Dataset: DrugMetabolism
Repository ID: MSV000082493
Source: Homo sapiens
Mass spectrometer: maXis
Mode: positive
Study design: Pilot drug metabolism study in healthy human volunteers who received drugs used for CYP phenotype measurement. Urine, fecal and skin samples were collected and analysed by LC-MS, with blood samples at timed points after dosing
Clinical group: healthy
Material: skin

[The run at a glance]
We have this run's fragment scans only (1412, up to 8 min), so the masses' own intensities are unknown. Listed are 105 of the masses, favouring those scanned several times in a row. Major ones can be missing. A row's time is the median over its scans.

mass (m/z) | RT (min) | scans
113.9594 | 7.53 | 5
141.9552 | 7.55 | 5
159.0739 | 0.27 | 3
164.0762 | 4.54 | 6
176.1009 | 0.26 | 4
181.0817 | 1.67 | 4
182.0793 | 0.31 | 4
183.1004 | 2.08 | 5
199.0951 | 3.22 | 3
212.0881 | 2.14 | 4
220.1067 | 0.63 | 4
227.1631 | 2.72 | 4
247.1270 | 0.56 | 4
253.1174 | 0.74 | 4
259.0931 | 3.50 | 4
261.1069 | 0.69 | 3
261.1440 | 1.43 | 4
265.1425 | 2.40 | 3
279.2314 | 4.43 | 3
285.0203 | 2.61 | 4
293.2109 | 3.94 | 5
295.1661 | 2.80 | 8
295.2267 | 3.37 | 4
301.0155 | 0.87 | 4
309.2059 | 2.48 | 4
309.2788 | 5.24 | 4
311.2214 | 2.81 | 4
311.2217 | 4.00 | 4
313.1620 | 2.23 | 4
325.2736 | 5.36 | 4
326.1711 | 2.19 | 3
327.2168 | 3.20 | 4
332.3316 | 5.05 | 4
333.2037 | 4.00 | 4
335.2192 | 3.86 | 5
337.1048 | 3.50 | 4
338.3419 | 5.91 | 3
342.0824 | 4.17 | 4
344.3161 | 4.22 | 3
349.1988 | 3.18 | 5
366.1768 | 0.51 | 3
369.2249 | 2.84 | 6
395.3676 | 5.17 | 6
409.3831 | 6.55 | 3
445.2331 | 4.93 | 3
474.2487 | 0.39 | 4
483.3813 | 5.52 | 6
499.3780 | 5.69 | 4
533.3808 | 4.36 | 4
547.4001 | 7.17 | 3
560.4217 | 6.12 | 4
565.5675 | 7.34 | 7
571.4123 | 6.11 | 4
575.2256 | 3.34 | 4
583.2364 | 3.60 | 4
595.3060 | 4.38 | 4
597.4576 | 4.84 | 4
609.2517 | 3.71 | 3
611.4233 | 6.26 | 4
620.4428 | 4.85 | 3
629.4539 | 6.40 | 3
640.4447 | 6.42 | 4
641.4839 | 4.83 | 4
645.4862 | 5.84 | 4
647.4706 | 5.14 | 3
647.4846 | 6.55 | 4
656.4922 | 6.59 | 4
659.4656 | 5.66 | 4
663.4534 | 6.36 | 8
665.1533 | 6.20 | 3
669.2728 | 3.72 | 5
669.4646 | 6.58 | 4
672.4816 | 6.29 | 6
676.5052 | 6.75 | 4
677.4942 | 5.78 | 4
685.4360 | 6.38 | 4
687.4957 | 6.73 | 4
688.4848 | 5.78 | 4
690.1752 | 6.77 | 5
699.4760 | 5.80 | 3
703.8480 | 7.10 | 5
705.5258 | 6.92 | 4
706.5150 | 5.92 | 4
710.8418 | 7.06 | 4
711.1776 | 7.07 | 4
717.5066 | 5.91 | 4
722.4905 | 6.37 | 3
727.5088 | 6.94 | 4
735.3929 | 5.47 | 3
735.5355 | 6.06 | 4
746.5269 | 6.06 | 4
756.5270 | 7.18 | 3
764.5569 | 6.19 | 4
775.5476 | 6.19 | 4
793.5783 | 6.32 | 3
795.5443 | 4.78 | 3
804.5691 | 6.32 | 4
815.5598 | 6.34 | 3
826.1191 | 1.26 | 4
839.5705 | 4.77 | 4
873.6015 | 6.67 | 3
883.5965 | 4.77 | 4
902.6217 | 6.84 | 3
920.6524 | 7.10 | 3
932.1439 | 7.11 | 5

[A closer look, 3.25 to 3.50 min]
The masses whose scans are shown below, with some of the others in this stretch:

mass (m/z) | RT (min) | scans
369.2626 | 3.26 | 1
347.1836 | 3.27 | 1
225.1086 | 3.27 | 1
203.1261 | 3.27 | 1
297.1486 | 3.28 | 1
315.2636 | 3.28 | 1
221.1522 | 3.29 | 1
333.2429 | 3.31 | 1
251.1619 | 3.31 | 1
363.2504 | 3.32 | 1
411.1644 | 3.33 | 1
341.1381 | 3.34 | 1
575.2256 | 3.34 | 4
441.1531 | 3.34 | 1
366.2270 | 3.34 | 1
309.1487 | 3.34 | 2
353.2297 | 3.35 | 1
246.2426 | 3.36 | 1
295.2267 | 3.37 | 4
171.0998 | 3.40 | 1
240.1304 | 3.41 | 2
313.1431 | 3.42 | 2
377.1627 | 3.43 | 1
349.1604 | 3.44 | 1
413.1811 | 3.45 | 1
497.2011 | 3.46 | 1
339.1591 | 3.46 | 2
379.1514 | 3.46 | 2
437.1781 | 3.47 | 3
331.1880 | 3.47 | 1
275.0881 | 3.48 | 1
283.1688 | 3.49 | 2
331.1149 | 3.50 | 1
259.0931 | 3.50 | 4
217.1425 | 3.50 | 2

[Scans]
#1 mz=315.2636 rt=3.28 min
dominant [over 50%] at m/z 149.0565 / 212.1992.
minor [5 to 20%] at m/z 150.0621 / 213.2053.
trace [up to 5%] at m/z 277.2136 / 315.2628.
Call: Tentative composition C17H35N2O3+. A better scan would help confirm this. Much of the strong signal is not assigned to this ion.

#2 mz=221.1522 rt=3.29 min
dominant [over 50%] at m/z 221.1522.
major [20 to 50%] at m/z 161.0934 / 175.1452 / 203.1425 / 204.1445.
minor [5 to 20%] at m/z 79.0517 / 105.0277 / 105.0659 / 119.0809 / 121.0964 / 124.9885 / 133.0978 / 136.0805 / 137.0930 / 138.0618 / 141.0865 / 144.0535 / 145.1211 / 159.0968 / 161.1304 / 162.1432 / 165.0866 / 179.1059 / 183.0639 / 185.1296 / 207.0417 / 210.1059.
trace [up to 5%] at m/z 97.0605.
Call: Tentative composition C14H21O2+.

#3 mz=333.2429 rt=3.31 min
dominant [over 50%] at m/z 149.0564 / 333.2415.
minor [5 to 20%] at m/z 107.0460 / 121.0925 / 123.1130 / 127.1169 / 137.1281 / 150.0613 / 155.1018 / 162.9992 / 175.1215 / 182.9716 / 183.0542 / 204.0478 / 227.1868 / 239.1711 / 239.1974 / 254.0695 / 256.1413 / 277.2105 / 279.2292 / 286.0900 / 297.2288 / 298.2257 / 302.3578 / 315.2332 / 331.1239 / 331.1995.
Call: Tentative composition C21H33O3+.

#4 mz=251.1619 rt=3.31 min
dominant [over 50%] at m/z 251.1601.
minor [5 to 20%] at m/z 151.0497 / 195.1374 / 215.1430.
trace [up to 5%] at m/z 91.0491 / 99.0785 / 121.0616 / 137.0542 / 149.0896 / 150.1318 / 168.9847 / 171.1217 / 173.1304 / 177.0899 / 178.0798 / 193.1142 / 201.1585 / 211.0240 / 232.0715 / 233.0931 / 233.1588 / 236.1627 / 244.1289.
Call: Tentative composition C15H23O3+. This spectrum alone may not be enough to confirm it.

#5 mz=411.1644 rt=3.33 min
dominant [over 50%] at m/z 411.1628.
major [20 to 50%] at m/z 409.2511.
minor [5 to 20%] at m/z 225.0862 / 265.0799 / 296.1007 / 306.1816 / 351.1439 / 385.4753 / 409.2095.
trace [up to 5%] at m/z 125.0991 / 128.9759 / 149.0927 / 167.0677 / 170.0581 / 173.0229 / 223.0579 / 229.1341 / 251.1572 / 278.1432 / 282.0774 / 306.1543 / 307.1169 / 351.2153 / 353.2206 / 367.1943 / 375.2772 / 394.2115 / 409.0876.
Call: Tentative composition C18H28NaO9+. A better scan would help confirm this.

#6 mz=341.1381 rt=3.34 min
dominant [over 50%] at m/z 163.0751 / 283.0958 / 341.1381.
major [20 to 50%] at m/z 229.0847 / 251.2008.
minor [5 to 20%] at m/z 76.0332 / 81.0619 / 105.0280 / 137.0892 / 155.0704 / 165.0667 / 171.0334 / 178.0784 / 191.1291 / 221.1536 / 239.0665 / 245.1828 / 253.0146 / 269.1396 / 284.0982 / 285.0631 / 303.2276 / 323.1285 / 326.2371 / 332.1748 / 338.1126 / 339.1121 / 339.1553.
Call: Tentative composition C20H21O5+.

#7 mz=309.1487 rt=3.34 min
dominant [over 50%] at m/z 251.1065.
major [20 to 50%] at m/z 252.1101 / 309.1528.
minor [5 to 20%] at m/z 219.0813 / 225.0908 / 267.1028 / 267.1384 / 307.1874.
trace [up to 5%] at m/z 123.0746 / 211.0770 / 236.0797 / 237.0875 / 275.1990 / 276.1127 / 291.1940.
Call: The ion is C20H21O3+. (p = 0.98).
Peak formulas, by exact mass:
267.1384 C18H19O2+ loss of C2H2O
267.1028 C17H15O3+ loss of C3H6
251.1065 C17H15O2+ loss of C3H6O
237.0875 C16H13O2+ loss of C4H8O
225.0908 C15H13O2+ loss of C5H8O
219.0813 C16H11O+ loss of C4H10O2

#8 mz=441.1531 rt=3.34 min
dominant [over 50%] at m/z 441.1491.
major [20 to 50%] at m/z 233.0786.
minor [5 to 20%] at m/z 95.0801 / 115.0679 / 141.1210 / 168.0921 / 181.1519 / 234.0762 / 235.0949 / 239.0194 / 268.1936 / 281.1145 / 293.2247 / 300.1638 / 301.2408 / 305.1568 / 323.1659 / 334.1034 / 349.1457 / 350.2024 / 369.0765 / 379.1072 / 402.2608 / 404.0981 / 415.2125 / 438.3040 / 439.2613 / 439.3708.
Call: Tentative composition C22H26NaO8+. A better scan would help confirm this.

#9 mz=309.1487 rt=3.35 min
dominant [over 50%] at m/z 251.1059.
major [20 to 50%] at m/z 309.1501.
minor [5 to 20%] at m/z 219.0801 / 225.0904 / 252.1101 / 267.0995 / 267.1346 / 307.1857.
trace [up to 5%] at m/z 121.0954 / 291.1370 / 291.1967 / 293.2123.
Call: The ion is C20H21O3+. (p = 0.98).
Peak formulas, by exact mass:
309.1501 C20H21O3+ precursor
291.1370 C20H19O2+ loss of H2O
267.1346 C18H19O2+ loss of C2H2O
267.0995 C17H15O3+ loss of C3H6
251.1059 C17H15O2+ loss of C3H6O
225.0904 C15H13O2+ loss of C5H8O
219.0801 C16H11O+ loss of C4H10O2

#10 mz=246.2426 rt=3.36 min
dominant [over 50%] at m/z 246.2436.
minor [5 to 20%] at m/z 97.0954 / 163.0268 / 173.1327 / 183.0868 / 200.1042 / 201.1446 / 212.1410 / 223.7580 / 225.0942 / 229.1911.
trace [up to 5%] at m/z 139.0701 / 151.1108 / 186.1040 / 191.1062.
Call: Tentative composition C14H32NO2+. A better scan would help confirm this.

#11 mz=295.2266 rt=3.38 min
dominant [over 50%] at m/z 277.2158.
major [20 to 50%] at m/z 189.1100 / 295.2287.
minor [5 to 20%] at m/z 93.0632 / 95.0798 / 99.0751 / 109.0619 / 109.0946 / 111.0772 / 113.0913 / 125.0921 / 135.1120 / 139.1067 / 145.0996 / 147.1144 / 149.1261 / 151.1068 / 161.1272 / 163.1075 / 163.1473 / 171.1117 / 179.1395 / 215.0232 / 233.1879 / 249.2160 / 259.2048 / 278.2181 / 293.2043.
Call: The ion is C18H31O3+.

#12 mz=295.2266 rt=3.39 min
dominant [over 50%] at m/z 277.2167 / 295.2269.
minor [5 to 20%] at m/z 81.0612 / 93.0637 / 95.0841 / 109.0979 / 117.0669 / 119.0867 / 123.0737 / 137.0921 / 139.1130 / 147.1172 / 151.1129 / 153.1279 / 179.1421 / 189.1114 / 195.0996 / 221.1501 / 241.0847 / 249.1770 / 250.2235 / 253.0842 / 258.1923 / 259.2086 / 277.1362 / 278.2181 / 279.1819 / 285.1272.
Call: The ion is C18H31O3+. (p = 0.98).
Peak formulas, by exact mass:
295.2269 C18H31O3+ precursor
277.2167 C18H29O2+ loss of H2O
195.0996 C11H15O3+
179.1421 C12H19O+
153.1279 C10H17O+
147.1172 C11H15+
119.0867 C9H11+
95.0841 C7H11+

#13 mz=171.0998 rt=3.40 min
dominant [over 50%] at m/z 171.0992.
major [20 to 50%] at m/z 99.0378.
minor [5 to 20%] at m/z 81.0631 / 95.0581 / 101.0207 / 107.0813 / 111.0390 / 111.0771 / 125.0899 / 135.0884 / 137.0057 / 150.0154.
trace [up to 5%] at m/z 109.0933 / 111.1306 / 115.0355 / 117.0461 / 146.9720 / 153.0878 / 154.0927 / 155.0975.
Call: The ion is C9H15O3+. A better scan would help confirm this.

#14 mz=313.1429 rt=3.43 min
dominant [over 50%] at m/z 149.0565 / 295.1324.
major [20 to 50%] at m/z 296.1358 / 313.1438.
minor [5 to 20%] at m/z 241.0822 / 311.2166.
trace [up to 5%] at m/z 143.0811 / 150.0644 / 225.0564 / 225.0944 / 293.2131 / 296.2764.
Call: Likely formula C19H20O4 ([M+H]+, ion C19H21O4+). A better scan would help confirm this. (p = 0.87).
Candidates for C19H20O4 [M+H]+, with the chance of each:
O=C1CCCCc2ccc(O)c(c2)-c2cc(ccc2O)CC1O, p=0.13
O=C1CCc2ccc(O)c(c2)-c2cc(ccc2O)CCC(O)C1, p=0.04
other, p=0.83
Peak formulas, by exact mass:
313.1438 C19H21O4+ precursor
295.1324 C19H19O3+ loss of H2O

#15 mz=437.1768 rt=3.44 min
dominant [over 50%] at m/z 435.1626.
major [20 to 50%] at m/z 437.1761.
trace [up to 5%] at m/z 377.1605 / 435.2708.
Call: Likely formula C20H30O9 ([M+Na]+, ion C20H30NaO9+).

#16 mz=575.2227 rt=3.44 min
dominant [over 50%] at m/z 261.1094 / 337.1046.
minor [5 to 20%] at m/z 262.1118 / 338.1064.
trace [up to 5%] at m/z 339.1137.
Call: Tentative composition C31H36NaO9+. (p = 0.60)

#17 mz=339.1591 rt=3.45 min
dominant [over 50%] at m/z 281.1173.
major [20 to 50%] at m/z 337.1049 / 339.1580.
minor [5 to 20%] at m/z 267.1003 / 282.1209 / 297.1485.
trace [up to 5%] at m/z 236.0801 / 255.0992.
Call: The ion is C21H23O4+. (p = 0.99).
Peak formulas, by exact mass:
339.1580 C21H23O4+ precursor
297.1485 C19H21O3+ loss of C2H2O
281.1173 C18H17O3+ loss of C3H6O
267.1003 C17H15O3+ loss of C4H8O
255.0992 C16H15O3+ loss of C5H8O

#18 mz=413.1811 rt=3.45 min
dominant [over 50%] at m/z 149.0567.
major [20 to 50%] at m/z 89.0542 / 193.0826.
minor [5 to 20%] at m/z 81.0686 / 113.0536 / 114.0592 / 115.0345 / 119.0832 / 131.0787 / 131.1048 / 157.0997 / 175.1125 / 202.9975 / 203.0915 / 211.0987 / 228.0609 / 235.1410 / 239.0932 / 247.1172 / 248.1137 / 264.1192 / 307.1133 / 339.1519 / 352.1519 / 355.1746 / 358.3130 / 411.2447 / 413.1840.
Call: Tentative composition C20H29O9+. A better scan would help confirm this. Much of the strong signal is not assigned to this ion.

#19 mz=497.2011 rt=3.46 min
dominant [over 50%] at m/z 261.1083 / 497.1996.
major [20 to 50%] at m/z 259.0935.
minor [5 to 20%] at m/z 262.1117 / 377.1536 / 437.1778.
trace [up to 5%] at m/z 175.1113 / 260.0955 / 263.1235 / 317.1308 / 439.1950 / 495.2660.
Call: Tentative composition C22H34NaO11+. A better scan would help confirm this. (p = 0.72).
Peak formulas, by exact mass:
497.1996 C22H34NaO11+ precursor
377.1536 C18H26NaO7+
263.1235 C13H20NaO4+

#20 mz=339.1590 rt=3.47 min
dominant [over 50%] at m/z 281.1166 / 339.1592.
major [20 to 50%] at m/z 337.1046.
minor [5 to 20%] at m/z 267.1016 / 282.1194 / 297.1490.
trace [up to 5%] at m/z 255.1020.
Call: The ion is C21H23O4+. (p = 0.99).
Peak formulas, by exact mass:
339.1592 C21H23O4+ precursor
297.1490 C19H21O3+ loss of C2H2O
281.1166 C18H17O3+ loss of C3H6O
267.1016 C17H15O3+ loss of C4H8O
255.1020 C16H15O3+ loss of C5H8O

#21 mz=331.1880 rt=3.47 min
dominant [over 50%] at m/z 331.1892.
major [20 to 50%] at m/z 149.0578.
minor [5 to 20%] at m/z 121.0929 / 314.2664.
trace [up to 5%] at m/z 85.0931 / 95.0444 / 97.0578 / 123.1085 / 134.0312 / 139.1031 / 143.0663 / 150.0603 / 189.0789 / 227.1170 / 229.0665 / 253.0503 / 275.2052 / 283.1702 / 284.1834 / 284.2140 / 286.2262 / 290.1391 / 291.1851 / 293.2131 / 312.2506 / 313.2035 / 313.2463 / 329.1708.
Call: Tentative composition C20H27O4+. A better scan would help confirm this. (p = 0.81).
Candidates for C20H26O4 [M+H]+, with the chance of each:
Carnosol, CC(C)c1cc2c(c(O)c1O)C13CCCC(C)(C)C1CC2OC3=O, p=0.19
CC(C)c1cc(O)c2c(c1O)C1CC3C(C)(C)CCCC23C(=O)O1, p=0.05
other, p=0.76
Peak formulas, by exact mass:
331.1892 C20H27O4+ precursor
283.1702 C19H23O2+ loss of CH4O2
149.0578 C9H9O2+

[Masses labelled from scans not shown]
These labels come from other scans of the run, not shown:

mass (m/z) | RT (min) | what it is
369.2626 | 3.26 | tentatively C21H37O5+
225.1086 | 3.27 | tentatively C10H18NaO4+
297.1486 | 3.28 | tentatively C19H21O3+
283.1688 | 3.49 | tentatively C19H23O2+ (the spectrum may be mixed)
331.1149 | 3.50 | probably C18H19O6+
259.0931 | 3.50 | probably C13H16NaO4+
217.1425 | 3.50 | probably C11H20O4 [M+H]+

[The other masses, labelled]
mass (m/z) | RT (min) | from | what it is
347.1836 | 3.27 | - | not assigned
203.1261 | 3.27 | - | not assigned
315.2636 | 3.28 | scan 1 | tentatively C17H35N2O3+ (the spectrum may be mixed)
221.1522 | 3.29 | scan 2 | tentatively C14H21O2+
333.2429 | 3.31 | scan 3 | tentatively C21H33O3+
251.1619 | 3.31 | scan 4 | tentatively C15H23O3+
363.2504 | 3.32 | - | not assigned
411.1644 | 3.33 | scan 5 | tentatively C18H28NaO9+
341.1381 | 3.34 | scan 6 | tentatively C20H21O5+
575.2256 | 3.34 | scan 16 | tentatively C31H36NaO9+
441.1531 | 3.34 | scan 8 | tentatively C22H26NaO8+
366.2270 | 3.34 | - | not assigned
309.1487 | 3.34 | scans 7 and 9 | C20H21O3+
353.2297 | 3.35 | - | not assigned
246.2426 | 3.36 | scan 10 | tentatively C14H32NO2+
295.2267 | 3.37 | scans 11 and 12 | probably C18H31O3+
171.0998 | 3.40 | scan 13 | probably C9H15O3+
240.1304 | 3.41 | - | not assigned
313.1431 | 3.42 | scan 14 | probably C19H20O4 [M+H]+
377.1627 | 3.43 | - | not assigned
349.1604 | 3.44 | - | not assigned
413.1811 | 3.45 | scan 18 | tentatively C20H29O9+ (the spectrum may be mixed)
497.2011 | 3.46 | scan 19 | tentatively C22H34NaO11+
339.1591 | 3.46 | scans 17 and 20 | C21H23O4+
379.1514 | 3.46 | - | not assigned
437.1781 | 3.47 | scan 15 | probably C20H30O9 [M+Na]+
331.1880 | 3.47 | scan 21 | tentatively C20H27O4+
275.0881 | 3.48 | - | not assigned